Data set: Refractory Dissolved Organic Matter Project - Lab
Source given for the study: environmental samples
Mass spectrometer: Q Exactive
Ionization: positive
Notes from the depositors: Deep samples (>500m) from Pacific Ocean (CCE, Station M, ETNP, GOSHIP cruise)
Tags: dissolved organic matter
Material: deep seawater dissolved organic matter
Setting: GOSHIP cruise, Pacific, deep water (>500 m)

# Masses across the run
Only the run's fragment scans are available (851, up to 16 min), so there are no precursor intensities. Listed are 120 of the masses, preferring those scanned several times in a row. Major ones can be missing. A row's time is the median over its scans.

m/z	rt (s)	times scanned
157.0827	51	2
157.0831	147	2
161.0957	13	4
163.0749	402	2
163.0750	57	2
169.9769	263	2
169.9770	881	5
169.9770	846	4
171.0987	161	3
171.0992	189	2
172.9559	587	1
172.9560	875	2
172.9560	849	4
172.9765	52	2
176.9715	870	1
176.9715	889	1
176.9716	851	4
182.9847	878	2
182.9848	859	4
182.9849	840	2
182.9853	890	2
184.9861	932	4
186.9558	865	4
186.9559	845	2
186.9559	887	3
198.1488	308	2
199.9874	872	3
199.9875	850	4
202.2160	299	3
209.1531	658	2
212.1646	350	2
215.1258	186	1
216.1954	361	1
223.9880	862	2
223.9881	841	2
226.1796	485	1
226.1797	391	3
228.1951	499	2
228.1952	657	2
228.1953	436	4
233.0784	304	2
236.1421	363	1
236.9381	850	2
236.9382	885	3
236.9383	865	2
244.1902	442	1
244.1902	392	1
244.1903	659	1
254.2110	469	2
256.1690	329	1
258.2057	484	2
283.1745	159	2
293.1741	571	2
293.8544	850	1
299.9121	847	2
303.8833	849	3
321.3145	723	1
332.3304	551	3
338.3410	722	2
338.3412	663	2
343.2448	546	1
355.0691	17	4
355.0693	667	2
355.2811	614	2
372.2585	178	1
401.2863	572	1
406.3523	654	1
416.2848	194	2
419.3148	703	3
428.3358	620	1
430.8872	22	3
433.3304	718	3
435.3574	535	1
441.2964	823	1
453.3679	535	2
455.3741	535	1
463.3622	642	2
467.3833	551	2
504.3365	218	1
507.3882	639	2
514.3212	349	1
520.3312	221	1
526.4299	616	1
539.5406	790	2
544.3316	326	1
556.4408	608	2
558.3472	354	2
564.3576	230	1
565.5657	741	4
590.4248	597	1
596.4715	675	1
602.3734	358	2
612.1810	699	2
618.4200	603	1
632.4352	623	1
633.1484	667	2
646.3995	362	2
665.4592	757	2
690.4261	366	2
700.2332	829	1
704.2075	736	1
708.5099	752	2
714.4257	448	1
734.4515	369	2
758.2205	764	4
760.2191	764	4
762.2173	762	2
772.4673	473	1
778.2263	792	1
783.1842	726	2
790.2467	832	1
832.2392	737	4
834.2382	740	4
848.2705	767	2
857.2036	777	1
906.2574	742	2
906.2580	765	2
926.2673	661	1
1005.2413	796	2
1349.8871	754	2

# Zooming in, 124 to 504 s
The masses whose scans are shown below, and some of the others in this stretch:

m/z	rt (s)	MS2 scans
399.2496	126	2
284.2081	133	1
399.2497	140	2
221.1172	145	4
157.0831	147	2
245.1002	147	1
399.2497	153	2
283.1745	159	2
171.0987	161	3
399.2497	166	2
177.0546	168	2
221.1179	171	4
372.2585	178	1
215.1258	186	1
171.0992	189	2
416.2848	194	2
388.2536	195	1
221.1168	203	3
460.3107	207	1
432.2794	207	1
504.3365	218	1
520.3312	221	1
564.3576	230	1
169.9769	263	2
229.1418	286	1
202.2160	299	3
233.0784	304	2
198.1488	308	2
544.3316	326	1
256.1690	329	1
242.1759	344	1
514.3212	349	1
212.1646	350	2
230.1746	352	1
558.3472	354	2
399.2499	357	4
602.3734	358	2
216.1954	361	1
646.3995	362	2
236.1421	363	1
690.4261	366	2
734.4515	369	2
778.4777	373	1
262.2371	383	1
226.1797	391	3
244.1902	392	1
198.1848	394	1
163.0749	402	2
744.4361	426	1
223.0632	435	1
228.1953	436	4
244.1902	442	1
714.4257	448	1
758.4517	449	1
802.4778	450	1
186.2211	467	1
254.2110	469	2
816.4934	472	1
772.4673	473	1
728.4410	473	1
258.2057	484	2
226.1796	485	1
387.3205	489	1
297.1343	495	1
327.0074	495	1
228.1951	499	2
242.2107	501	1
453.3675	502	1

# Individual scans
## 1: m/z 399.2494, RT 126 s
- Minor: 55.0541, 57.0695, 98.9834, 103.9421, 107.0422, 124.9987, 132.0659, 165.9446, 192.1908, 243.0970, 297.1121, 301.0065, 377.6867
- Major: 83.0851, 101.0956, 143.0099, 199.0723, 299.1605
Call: [M+H]+, C18H39O7P, P(=O)(OCCOCCCC)(OCCOCCCC)OCCOCCCC, Tri(butoxyethyl)phosphate [level 2].
Peaks: m/z 57.0695 C4H9+ | m/z 83.0851 C6H11+ | m/z 98.9834 H4O4P+ | m/z 101.0956 C6H13O+ | m/z 124.9987 C2H6O4P+ | m/z 143.0099 C2H8O5P+ | m/z 199.0723 C6H16O5P+ | m/z 299.1605 C12H28O6P+

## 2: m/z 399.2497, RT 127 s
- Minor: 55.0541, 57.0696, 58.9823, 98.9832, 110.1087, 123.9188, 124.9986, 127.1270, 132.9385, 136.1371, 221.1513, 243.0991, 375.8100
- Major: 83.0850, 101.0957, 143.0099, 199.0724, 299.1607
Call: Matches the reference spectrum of Tri(butoxyethyl)phosphate. Formula C18H39O7P, ion [M+H]+, structure CCCCOCCOP(=O)(OCCOCCCC)OCCOCCCC. Regioisomers cannot be ruled out by MS2.
Peaks: m/z 57.0696 C4H9+ | m/z 83.0850 C6H11+ | m/z 98.9832 H4O4P+ | m/z 101.0957 C6H13O+ | m/z 124.9986 C2H6O4P+ | m/z 143.0099 C2H8O5P+ | m/z 199.0724 C6H16O5P+ | m/z 299.1607 C12H28O6P+

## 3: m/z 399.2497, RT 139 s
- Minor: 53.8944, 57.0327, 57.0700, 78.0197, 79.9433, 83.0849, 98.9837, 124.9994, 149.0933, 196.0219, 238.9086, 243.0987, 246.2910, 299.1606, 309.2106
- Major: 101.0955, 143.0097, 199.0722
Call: Tri(butoxyethyl)phosphate, C18H39O7P, [M+H]+, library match (level 2). SMILES CCCCOCCOP(=O)(OCCOCCCC)OCCOCCCC.
Peaks: m/z 57.0700 C4H9+ (*CCCC) | m/z 83.0849 C6H11+ | m/z 98.9837 H4O4P+ | m/z 101.0955 C6H13O+ (*CCOCCCC) | m/z 124.9994 C2H6O4P+ | m/z 143.0097 C2H8O5P+ | m/z 199.0722 C6H16O5P+ | m/z 243.0987 C8H20O6P+ | m/z 299.1606 C12H28O6P+ (*OP(=O)(OCCOCCCC)OCCOCCCC)

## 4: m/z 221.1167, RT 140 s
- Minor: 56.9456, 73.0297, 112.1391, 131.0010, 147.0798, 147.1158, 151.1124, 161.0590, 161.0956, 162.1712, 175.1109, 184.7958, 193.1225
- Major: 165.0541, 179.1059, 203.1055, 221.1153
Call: Composition C13H17O3+; not identified further.
Peaks: m/z 147.0798 C10H11O+ (loss of C3H6O2) | m/z 147.1158 C11H15+ (loss of C2H2O3) | m/z 161.0590 C10H9O2+ (loss of C3H8O) | m/z 161.0956 C11H13O+ (loss of C2H4O2) | m/z 165.0541 C9H9O3+ (loss of C4H8) | m/z 175.1109 C12H15O+ (loss of CH2O2) | m/z 179.1059 C11H15O2+ (loss of C2H2O) | m/z 203.1055 C13H15O2+ (loss of H2O) | m/z 221.1153 C13H17O3+ (precursor)

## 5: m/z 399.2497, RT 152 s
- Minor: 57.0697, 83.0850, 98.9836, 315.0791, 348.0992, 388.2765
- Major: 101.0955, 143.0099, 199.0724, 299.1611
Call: [M+H]+, C18H39O7P, CCCCOCCOP(=O)(OCCOCCCC)OCCOCCCC, Tri(butoxyethyl)phosphate [level 2]. Compound class: Organic acids and derivatives / Organic phosphoric acids and derivatives.
Peaks: m/z 57.0697 C4H9+ | m/z 83.0850 C6H11+ | m/z 98.9836 H4O4P+ | m/z 101.0955 C6H13O+ | m/z 143.0099 C2H8O5P+ | m/z 199.0724 C6H16O5P+ | m/z 299.1611 C12H28O6P+

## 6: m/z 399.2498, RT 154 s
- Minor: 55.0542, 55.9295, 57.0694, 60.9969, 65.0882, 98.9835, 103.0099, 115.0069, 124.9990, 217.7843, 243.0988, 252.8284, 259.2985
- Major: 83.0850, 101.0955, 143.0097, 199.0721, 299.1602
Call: Tri(butoxyethyl)phosphate, C18H39O7P, [M+H]+, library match (level 2). SMILES CCCCOCCOP(=O)(OCCOCCCC)OCCOCCCC.
Peaks: m/z 57.0694 C4H9+ | m/z 83.0850 C6H11+ | m/z 98.9835 H4O4P+ | m/z 101.0955 C6H13O+ | m/z 124.9990 C2H6O4P+ | m/z 143.0097 C2H8O5P+ | m/z 199.0721 C6H16O5P+ | m/z 243.0988 C8H20O6P+ | m/z 299.1602 C12H28O6P+

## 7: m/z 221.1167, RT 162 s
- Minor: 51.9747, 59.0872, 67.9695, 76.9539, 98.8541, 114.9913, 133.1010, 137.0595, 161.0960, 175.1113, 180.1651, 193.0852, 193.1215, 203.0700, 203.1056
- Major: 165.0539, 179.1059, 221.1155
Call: Composition C13H17O3+; not identified further.
Peaks: m/z 133.1010 C10H13+ (loss of C3H4O3) | m/z 137.0595 C8H9O2+ (loss of C5H8O) | m/z 161.0960 C11H13O+ (loss of C2H4O2) | m/z 165.0539 C9H9O3+ (loss of C4H8) | m/z 175.1113 C12H15O+ (loss of CH2O2) | m/z 179.1059 C11H15O2+ (loss of C2H2O) | m/z 193.0852 C11H13O3+ (loss of C2H4) | m/z 193.1215 C12H17O2+ (loss of CO) | m/z 203.1056 C13H15O2+ (loss of H2O) | m/z 221.1155 C13H17O3+ (precursor)

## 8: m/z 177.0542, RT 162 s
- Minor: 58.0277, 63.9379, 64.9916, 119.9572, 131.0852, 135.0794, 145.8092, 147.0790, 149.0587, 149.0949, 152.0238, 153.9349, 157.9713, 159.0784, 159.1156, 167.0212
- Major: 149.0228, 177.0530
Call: Tentatively Monoethyl phthalate, CCOC(=O)c1ccccc1C(=O)O or a related isomer (C10H10O4, [M+H-H2O]+).
Peaks: m/z 149.0228 C8H5O3+ (loss of C2H4) | m/z 149.0587 C9H9O2+ (loss of CO) | m/z 177.0530 C10H9O3+ (precursor)
Possible structures for C10H10O4 [M+H-H2O]+ (probability): Monoethyl phthalate, CCOC(=O)c1ccccc1C(=O)O, p=0.40 | other, p=0.60

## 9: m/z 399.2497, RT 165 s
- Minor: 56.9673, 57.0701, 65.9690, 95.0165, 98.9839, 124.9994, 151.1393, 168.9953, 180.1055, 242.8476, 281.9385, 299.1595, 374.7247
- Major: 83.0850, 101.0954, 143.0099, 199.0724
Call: [M+H]+ of Tri(butoxyethyl)phosphate (C18H39O7P); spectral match. CCCCOCCOP(=O)(OCCOCCCC)OCCOCCCC Isomers are not excluded. Compound class: Organic phosphoric acids and derivatives.
Peaks: m/z 57.0701 C4H9+ | m/z 83.0850 C6H11+ | m/z 98.9839 H4O4P+ | m/z 101.0954 C6H13O+ | m/z 124.9994 C2H6O4P+ | m/z 143.0099 C2H8O5P+ | m/z 199.0724 C6H16O5P+ | m/z 299.1595 C12H28O6P+

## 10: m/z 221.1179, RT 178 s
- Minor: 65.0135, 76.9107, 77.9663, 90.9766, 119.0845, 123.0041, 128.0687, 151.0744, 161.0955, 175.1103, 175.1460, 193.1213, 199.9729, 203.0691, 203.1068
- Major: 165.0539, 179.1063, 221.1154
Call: Ion C13H17O3+, likely [M+H]+ of C13H16O3; structure open.
Peaks: m/z 119.0845 C9H11+ | m/z 151.0744 C9H11O2+ (loss of C4H6O) | m/z 161.0955 C11H13O+ (loss of C2H4O2) | m/z 165.0539 C9H9O3+ (loss of C4H8) | m/z 175.1103 C12H15O+ (loss of CH2O2) | m/z 179.1063 C11H15O2+ (loss of C2H2O) | m/z 193.1213 C12H17O2+ (loss of CO) | m/z 221.1154 C13H17O3+ (precursor)

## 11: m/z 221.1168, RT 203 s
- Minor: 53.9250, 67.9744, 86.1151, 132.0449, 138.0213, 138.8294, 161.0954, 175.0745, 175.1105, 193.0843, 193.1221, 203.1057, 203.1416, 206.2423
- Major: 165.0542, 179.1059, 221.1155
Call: Ion C13H17O3+, likely [M+H]+ of C13H16O3; structure open.
Peaks: m/z 161.0954 C11H13O+ (loss of C2H4O2) | m/z 165.0542 C9H9O3+ (loss of C4H8) | m/z 175.0745 C11H11O2+ (loss of C2H6O) | m/z 175.1105 C12H15O+ (loss of CH2O2) | m/z 179.1059 C11H15O2+ (loss of C2H2O) | m/z 193.0843 C11H13O3+ (loss of C2H4) | m/z 193.1221 C12H17O2+ (loss of CO) | m/z 203.1057 C13H15O2+ (loss of H2O) | m/z 221.1155 C13H17O3+ (precursor)

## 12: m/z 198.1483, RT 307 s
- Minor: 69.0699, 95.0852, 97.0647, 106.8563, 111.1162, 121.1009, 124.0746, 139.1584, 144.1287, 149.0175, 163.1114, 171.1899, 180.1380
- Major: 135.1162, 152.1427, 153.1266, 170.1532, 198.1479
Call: Composition C11H20NO2+; not identified further.
Peaks: m/z 69.0699 C5H9+ | m/z 95.0852 C7H11+ | m/z 97.0647 C6H9O+ | m/z 111.1162 C8H15+ (loss of C3H5NO2) | m/z 121.1009 C9H13+ (loss of C2H7NO2) | m/z 124.0746 C7H10NO+ (loss of C4H10O) | m/z 135.1162 C10H15+ (loss of CH5NO2) | m/z 152.1427 C10H18N+ (loss of CH2O2) | m/z 153.1266 C10H17O+ (loss of CH3NO) | m/z 163.1114 C11H15O+ (loss of H2O + NH3) | m/z 170.1532 C10H20NO+ (loss of CO) | m/z 180.1380 C11H18NO+ (loss of H2O) | m/z 198.1479 C11H20NO2+ (precursor)

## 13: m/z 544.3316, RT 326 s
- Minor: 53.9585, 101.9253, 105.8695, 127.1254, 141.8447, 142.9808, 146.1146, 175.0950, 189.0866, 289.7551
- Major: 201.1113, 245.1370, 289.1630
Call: Ion C24H50NO12+, likely [M+NH4]+ of C24H46O12; structure open.
Peaks: m/z 175.0950 C8H15O4+ | m/z 201.1113 C10H17O4+ | m/z 245.1370 C12H21O5+ | m/z 289.1630 C14H25O6+
Possible structures for C24H46O12 [M+NH4]+ (probability): O=C(O)CCCCCCC(=O)OCCOCCOCCOCCOCCOCCOCCOCCO (in silico), p=0.08 | C=C(C)C(=O)OCCOCCOCCOCCOCCOCCOCCOCCOCCOCCO, p=0.07 | O=C(CCCCCCC(=O)OCCOCCOCCOCCO)OCCOCCOCCOCCO, p=0.06 | C#COCCOCCOCCOCCOCCOCCOCCOCCOCCOCCOCCO, p=0.06 | other, p=0.73

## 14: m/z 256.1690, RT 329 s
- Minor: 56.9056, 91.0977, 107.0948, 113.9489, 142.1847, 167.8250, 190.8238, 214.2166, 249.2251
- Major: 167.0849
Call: Composition C17H22NO+; not identified further. Class: Benzene and substituted derivatives.
Peaks: m/z 167.0849 C13H11+ (loss of C4H11NO)

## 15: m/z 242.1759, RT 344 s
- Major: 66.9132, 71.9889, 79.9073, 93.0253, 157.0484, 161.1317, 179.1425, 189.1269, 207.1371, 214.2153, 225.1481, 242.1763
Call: Losses from the precursor: NH3 to 225.1481, H2O + NH3 to 207.1371. Formula: undetermined. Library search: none.

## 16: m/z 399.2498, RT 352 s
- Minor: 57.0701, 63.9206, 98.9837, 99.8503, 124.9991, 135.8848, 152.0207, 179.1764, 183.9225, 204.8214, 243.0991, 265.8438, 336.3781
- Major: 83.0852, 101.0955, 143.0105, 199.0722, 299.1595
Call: Likely Tri(butoxyethyl)phosphate, CCCCOCCOP(=O)(OCCOCCCC)OCCOCCCC (C18H39O7P, [M+H]+). Class: Organic phosphoric acids and derivatives.
Peaks: m/z 57.0701 C4H9+ (*CCCC) | m/z 83.0852 C6H11+ | m/z 98.9837 H4O4P+ | m/z 101.0955 C6H13O+ (*CCOCCCC) | m/z 124.9991 C2H6O4P+ | m/z 143.0105 C2H8O5P+ | m/z 199.0722 C6H16O5P+ | m/z 299.1595 C12H28O6P+ (*OP(=O)(OCCOCCCC)OCCOCCCC)
Possible structures for C18H39O7P [M+H]+ (probability): Tri(butoxyethyl)phosphate, CCCCOCCOP(=O)(OCCOCCCC)OCCOCCCC, p=0.87 | other, p=0.13

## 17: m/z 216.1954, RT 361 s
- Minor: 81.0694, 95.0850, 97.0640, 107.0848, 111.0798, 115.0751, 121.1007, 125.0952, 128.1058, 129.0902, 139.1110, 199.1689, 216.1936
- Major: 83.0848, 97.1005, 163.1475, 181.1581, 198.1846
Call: Level 3: related to the [M+H]+ ion of 3-hydroxylauric acid, CCCCCCCCCC(O)CC(=O)O, with +HN -O (-0.9840 Da). 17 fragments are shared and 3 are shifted. That gives C12H25NO2 ([M+H]+). Likely change: O replaced by NH (such as acid to amide). Treat the relationship as a lead only.
Peaks: m/z 81.0694 C6H9+ | m/z 83.0848 C6H11+ | m/z 95.0850 C7H11+ | m/z 97.0640 C6H9O+ | m/z 97.1005 C7H13+ | m/z 107.0848 C8H11+ | m/z 111.0798 C7H11O+ | m/z 115.0751 C6H11O2+ | m/z 121.1007 C9H13+ | m/z 128.1058 C7H14NO+ (loss of C5H12O) | m/z 129.0902 C7H13O2+ (loss of C5H13N) | m/z 139.1110 C9H15O+ | m/z 163.1475 C12H19+ (loss of 2 H2O + NH3) | m/z 181.1581 C12H21O+ (loss of H2O + NH3) | m/z 198.1846 C12H24NO+ (loss of H2O) | m/z 199.1689 C12H23O2+ (loss of NH3) | m/z 216.1936 C12H26NO2+ (precursor)

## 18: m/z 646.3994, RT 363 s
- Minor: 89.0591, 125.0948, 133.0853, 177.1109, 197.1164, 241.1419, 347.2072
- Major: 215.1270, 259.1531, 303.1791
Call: Ion C29H60NO14+, likely [M+NH4]+ of C29H56O14; structure open.
Peaks: m/z 89.0591 C4H9O2+ | m/z 133.0853 C6H13O3+ | m/z 215.1270 C11H19O4+ | m/z 259.1531 C13H23O5+ | m/z 303.1791 C15H27O6+
Possible structures for C29H56O14 [M+NH4]+ (probability): O=C(O)CCCCCCCC(=O)OCCOCCOCCOCCOCCOCCOCCOCCOCCOCCO (in silico), p=0.16 | other, p=0.84

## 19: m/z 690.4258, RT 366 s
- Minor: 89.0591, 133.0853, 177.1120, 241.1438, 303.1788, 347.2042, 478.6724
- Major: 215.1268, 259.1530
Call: Ion C31H64NO15+, likely [M+NH4]+ of C31H60O15; structure open.
Peaks: m/z 89.0591 C4H9O2+ | m/z 133.0853 C6H13O3+ | m/z 215.1268 C11H19O4+ | m/z 259.1530 C13H23O5+ | m/z 303.1788 C15H27O6+ | m/z 347.2042 C17H31O7+
Possible structures for C31H60O15 [M+NH4]+ (probability): O=C(O)CCCCCCCC(=O)OCCOCCOCCOCCOCCOCCOCCOCCOCCOCCOCCO (in silico), p=0.20 | other, p=0.80

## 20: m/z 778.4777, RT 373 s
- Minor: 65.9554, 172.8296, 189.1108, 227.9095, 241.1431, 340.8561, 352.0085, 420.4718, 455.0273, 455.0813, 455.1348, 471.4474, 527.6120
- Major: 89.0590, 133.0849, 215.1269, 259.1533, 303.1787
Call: Ion C35H72NO17+, likely [M+NH4]+ of C35H68O17; structure open.
Peaks: m/z 89.0590 C4H9O2+ | m/z 133.0849 C6H13O3+ | m/z 215.1269 C11H19O4+ | m/z 241.1431 C13H21O4+ | m/z 259.1533 C13H23O5+ | m/z 303.1787 C15H27O6+
Possible structures for C35H68O17 [M+NH4]+ (probability): O=C(O)CCCCCCCC(=O)OCCOCCOCCOCCOCCOCCOCCOCCOCCOCCOCCOCCOCCO (in silico), p=0.22 | other, p=0.78

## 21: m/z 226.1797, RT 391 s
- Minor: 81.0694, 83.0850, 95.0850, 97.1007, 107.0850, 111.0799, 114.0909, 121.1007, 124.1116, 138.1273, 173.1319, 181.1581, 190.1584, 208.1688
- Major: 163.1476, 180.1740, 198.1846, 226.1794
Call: Composition C13H24NO2+; not identified further.
Peaks: m/z 81.0694 C6H9+ | m/z 83.0850 C6H11+ | m/z 95.0850 C7H11+ | m/z 97.1007 C7H13+ | m/z 107.0850 C8H11+ | m/z 111.0799 C7H11O+ | m/z 114.0909 C6H12NO+ | m/z 121.1007 C9H13+ | m/z 124.1116 C8H14N+ | m/z 138.1273 C9H16N+ (loss of C4H8O2) | m/z 163.1476 C12H19+ (loss of CH5NO2) | m/z 173.1319 C13H17+ (loss of 2 H2O + NH3) | m/z 180.1740 C12H22N+ (loss of CH2O2) | m/z 181.1581 C12H21O+ (loss of CH3NO) | m/z 190.1584 C13H20N+ (loss of 2 H2O) | m/z 198.1846 C12H24NO+ (loss of CO) | m/z 208.1688 C13H22NO+ (loss of H2O) | m/z 226.1794 C13H24NO2+ (precursor)

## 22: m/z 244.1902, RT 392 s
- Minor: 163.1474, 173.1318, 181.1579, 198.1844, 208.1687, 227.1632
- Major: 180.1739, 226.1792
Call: Ion C13H26NO3+, likely [M+H]+ of C13H25NO3; structure open. Class: Fatty Acyls.
Peaks: m/z 163.1474 C12H19+ | m/z 180.1739 C12H22N+ (loss of CH2O2 + H2O) | m/z 181.1579 C12H21O+ (loss of CH5NO2) | m/z 198.1844 C12H24NO+ (loss of CH2O2) | m/z 208.1687 C13H22NO+ (loss of 2 H2O) | m/z 226.1792 C13H24NO2+ (loss of H2O)
Possible structures for C13H25NO3 [M+H]+ (probability): 13-amino-13-oxotridecanoic acid, NC(=O)CCCCCCCCCCCC(=O)O (in silico), p=0.21 | other, p=0.79

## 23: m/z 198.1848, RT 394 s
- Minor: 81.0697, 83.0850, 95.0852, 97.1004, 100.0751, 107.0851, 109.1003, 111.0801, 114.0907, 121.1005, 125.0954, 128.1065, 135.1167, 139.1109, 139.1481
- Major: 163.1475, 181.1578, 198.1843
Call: Composition C12H24NO+; not identified further. Possibly formed in the source.
Peaks: m/z 81.0697 C6H9+ | m/z 83.0850 C6H11+ | m/z 95.0852 C7H11+ | m/z 97.1004 C7H13+ | m/z 100.0751 C5H10NO+ (loss of C7H14) | m/z 107.0851 C8H11+ | m/z 109.1003 C8H13+ (loss of C4H11NO) | m/z 111.0801 C7H11O+ (loss of C5H13N) | m/z 114.0907 C6H12NO+ (loss of C6H12) | m/z 121.1005 C9H13+ | m/z 125.0954 C8H13O+ (loss of C4H11N) | m/z 128.1065 C7H14NO+ (loss of C5H10) | m/z 135.1167 C10H15+ | m/z 139.1109 C9H15O+ (loss of C3H9N) | m/z 139.1481 C10H19+ (loss of C2H5NO) | m/z 163.1475 C12H19+ (loss of H2O + NH3) | m/z 181.1578 C12H21O+ (loss of NH3) | m/z 198.1843 C12H24NO+ (precursor)

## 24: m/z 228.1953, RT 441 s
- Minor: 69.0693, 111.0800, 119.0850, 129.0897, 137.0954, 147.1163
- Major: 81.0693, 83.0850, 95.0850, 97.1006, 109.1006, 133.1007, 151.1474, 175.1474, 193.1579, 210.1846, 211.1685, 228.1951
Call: Composition C13H26NO2+; not identified further. Class: Fatty Acyls.
Peaks: m/z 69.0693 C5H9+ | m/z 81.0693 C6H9+ | m/z 83.0850 C6H11+ | m/z 95.0850 C7H11+ | m/z 97.1006 C7H13+ | m/z 109.1006 C8H13+ | m/z 111.0800 C7H11O+ | m/z 119.0850 C9H11+ | m/z 129.0897 C7H13O2+ (loss of C6H13N) | m/z 133.1007 C10H13+ | m/z 147.1163 C11H15+ | m/z 151.1474 C11H19+ (loss of C2H7NO2) | m/z 175.1474 C13H19+ (loss of 2 H2O + NH3) | m/z 193.1579 C13H21O+ (loss of H2O + NH3) | m/z 210.1846 C13H24NO+ (loss of H2O) | m/z 211.1685 C13H23O2+ (loss of NH3) | m/z 228.1951 C13H26NO2+ (precursor)

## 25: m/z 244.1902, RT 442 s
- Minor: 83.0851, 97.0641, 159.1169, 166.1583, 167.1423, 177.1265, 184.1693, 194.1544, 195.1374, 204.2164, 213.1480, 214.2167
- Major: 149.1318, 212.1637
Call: Ion C13H26NO3+, likely [M+H]+ of C13H25NO3; structure open. Class: Fatty Acyls.
Peaks: m/z 149.1318 C11H17+ | m/z 159.1169 C12H15+ | m/z 166.1583 C11H20N+ (loss of C2H6O3) | m/z 167.1423 C11H19O+ (loss of C2H7NO2) | m/z 177.1265 C12H17O+ | m/z 184.1693 C11H22NO+ (loss of C2H4O2) | m/z 212.1637 C12H22NO2+ (loss of CH4O)

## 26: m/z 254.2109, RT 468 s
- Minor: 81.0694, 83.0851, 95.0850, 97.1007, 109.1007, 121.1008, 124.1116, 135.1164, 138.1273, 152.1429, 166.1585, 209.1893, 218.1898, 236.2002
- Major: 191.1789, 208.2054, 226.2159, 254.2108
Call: Composition C15H28NO2+; not identified further.
Peaks: m/z 81.0694 C6H9+ | m/z 83.0851 C6H11+ | m/z 95.0850 C7H11+ | m/z 97.1007 C7H13+ | m/z 109.1007 C8H13+ | m/z 121.1008 C9H13+ | m/z 124.1116 C8H14N+ | m/z 135.1164 C10H15+ | m/z 138.1273 C9H16N+ | m/z 152.1429 C10H18N+ | m/z 166.1585 C11H20N+ (loss of C4H8O2) | m/z 191.1789 C14H23+ (loss of CH5NO2) | m/z 208.2054 C14H26N+ (loss of CH2O2) | m/z 209.1893 C14H25O+ (loss of CH3NO) | m/z 218.1898 C15H24N+ (loss of 2 H2O) | m/z 226.2159 C14H28NO+ (loss of CO) | m/z 236.2002 C15H26NO+ (loss of H2O) | m/z 254.2108 C15H28NO2+ (precursor)

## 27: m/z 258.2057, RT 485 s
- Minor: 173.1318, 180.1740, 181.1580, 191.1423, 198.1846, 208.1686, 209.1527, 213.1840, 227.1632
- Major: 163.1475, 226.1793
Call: Ion C14H28NO3+, likely [M+H]+ of C14H27NO3; structure open. Class: Fatty Acyls.
Peaks: m/z 163.1475 C12H19+ | m/z 173.1318 C13H17+ | m/z 180.1740 C12H22N+ (loss of C2H6O3) | m/z 181.1580 C12H21O+ (loss of C2H7NO2) | m/z 198.1846 C12H24NO+ (loss of C2H4O2) | m/z 226.1793 C13H24NO2+ (loss of CH4O)
Possible structures for C14H27NO3 [M+H]+ (probability): COC(=O)CCCCCCCCCCCC(N)=O (in silico), p=0.09 | 14-amino-14-oxotetradecanoic acid, NC(=O)CCCCCCCCCCCCC(=O)O (in silico), p=0.03 | other, p=0.88

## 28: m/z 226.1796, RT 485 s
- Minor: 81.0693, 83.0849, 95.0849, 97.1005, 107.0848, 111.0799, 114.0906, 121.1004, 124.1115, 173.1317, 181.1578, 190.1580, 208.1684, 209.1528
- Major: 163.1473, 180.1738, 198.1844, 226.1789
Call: Composition C13H24NO2+; not identified further.
Peaks: m/z 81.0693 C6H9+ | m/z 83.0849 C6H11+ | m/z 95.0849 C7H11+ | m/z 97.1005 C7H13+ | m/z 107.0848 C8H11+ | m/z 111.0799 C7H11O+ | m/z 114.0906 C6H12NO+ | m/z 121.1004 C9H13+ | m/z 124.1115 C8H14N+ | m/z 163.1473 C12H19+ (loss of CH5NO2) | m/z 173.1317 C13H17+ (loss of 2 H2O + NH3) | m/z 180.1738 C12H22N+ (loss of CH2O2) | m/z 181.1578 C12H21O+ (loss of CH3NO) | m/z 190.1580 C13H20N+ (loss of 2 H2O) | m/z 198.1844 C12H24NO+ (loss of CO) | m/z 208.1684 C13H22NO+ (loss of H2O) | m/z 209.1528 C13H21O2+ (loss of NH3) | m/z 226.1789 C13H24NO2+ (precursor)

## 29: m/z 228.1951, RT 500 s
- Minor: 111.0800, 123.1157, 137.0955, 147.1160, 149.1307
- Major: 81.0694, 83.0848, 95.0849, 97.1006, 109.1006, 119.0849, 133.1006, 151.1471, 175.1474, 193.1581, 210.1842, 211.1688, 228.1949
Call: Composition C13H26NO2+; not identified further.
Peaks: m/z 81.0694 C6H9+ | m/z 83.0848 C6H11+ | m/z 95.0849 C7H11+ | m/z 97.1006 C7H13+ | m/z 109.1006 C8H13+ | m/z 111.0800 C7H11O+ | m/z 119.0849 C9H11+ | m/z 123.1157 C9H15+ | m/z 133.1006 C10H13+ | m/z 147.1160 C11H15+ | m/z 151.1471 C11H19+ (loss of C2H7NO2) | m/z 175.1474 C13H19+ (loss of 2 H2O + NH3) | m/z 193.1581 C13H21O+ (loss of H2O + NH3) | m/z 210.1842 C13H24NO+ (loss of H2O) | m/z 211.1688 C13H23O2+ (loss of NH3) | m/z 228.1949 C13H26NO2+ (precursor)

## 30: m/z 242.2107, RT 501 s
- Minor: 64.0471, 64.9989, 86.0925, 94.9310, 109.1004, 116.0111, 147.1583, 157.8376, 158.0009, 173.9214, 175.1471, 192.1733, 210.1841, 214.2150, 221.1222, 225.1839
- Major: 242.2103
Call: Composition C14H28NO2+; not identified further.
Peaks: m/z 109.1004 C8H13+ | m/z 175.1471 C13H19+ | m/z 192.1733 C13H22N+ | m/z 210.1841 C13H24NO+ (loss of CH4O) | m/z 214.2150 C13H28NO+ (loss of CO) | m/z 225.1839 C14H25O2+ (loss of NH3) | m/z 242.2103 C14H28NO2+ (precursor)
Possible structures for C14H27NO2 [M+H]+ (probability): methyl (Z)-13-aminotridec-8-enoate, COC(=O)CCCCCCC=CCCCCN, p=0.11 | methyl 8-piperidin-1-yloctanoate, COC(=O)CCCCCCCN1CCCCC1, p=0.05 | methyl (1R,2S)-2-aminocyclododecane-1-carboxylate, COC(=O)C1CCCCCCCCCCC1N, p=0.05 | other, p=0.79

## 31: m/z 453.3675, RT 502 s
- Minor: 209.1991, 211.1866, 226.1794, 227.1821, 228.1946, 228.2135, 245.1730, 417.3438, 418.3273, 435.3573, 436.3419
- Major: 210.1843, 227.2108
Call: Best ion formula, uncertain: C26H49N2O4+.
Peaks: m/z 210.1843 C13H24NO+ | m/z 226.1794 C13H24NO2+ | m/z 227.2108 C13H27N2O+

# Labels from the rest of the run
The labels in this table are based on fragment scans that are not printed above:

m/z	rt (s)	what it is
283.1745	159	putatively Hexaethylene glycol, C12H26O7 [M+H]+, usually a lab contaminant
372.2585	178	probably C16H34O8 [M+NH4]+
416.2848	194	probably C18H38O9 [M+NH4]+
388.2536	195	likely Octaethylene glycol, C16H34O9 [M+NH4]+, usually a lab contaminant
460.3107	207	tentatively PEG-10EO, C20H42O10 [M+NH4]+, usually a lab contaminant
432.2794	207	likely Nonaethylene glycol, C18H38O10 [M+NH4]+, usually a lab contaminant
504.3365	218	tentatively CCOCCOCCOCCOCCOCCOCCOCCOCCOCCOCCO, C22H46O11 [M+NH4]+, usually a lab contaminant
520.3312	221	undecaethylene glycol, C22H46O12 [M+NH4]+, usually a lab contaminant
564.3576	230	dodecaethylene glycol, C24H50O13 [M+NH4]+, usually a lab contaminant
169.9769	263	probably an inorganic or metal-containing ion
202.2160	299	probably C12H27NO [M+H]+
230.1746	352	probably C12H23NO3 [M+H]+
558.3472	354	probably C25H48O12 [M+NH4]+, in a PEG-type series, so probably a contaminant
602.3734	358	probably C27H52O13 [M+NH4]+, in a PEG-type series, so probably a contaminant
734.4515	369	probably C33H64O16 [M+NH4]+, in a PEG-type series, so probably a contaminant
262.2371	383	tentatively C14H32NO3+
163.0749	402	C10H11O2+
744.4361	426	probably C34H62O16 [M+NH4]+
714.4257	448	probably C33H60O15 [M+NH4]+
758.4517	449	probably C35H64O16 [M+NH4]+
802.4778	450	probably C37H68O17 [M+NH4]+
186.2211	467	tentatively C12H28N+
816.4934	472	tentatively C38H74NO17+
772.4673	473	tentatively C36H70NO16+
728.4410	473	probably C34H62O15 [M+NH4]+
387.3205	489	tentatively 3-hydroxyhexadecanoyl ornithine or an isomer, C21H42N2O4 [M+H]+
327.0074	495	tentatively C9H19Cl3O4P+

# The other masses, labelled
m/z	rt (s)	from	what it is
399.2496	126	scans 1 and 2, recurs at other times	putatively Tri(butoxyethyl)phosphate, C18H39O7P [M+H]+, usually a lab contaminant (perhaps background, or a peak's tail)
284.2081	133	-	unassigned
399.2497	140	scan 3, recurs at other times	putatively Tri(butoxyethyl)phosphate, C18H39O7P [M+H]+, usually a lab contaminant (perhaps background, or a peak's tail)
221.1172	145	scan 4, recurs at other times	C13H17O3+ (perhaps background, or a peak's tail)
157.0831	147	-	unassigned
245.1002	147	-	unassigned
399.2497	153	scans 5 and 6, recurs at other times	putatively Tri(butoxyethyl)phosphate, C18H39O7P [M+H]+, usually a lab contaminant (perhaps background, or a peak's tail)
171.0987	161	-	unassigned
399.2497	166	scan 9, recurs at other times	putatively Tri(butoxyethyl)phosphate, C18H39O7P [M+H]+, usually a lab contaminant (perhaps background, or a peak's tail)
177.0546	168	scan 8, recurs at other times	tentatively Monoethyl phthalate or an isomer, C10H10O4 [M+H-H2O]+, usually a lab contaminant (perhaps background, or a peak's tail)
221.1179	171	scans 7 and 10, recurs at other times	probably C13H16O3 [M+H]+ (perhaps background, or a peak's tail)
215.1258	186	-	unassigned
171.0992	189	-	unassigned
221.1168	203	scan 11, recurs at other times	probably C13H16O3 [M+H]+ (perhaps background, or a peak's tail)
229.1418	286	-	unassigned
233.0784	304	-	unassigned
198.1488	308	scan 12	C11H20NO2+
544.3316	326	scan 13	probably C24H46O12 [M+NH4]+
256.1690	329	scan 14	C17H22NO+
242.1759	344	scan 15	unassigned
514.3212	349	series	probably a PEG-type polymer or detergent, one of a series with steps of C2H4O
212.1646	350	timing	probably [M+H-H2O]+ of the molecule that gives 230.1746 (C12H23NO3)
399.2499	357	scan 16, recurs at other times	likely Tri(butoxyethyl)phosphate, C18H39O7P [M+H]+, usually a lab contaminant (perhaps background, or a peak's tail)
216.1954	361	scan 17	probably C12H25NO2 [M+H]+
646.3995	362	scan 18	probably C29H56O14 [M+NH4]+, in a PEG-type series, so probably a contaminant
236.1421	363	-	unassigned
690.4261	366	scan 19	probably C31H60O15 [M+NH4]+, in a PEG-type series, so probably a contaminant
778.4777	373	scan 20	probably C35H68O17 [M+NH4]+, in a PEG-type series, so probably a contaminant
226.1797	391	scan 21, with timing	probably [M+H-H2O]+ of the molecule that gives 244.1902 (C13H25NO3)
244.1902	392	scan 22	probably C13H25NO3 [M+H]+
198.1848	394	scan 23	C12H24NO+
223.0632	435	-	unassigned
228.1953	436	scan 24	C13H26NO2+
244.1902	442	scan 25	probably C13H25NO3 [M+H]+
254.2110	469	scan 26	C15H28NO2+
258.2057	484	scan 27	probably C14H27NO3 [M+H]+
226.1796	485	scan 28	C13H24NO2+
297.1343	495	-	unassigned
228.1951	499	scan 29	C13H26NO2+
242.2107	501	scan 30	C14H28NO2+
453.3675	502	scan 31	tentatively C26H49N2O4+

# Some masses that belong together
- At 352 s, 2 masses probably come from one molecule, C12H23NO3: 230.1746 [M+H]+ and 212.1646 [M+H-H2O]+.
- At 392 s, 2 masses probably come from one molecule, C13H25NO3: 244.1902 [M+H]+ and 226.1797 [M+H-H2O]+.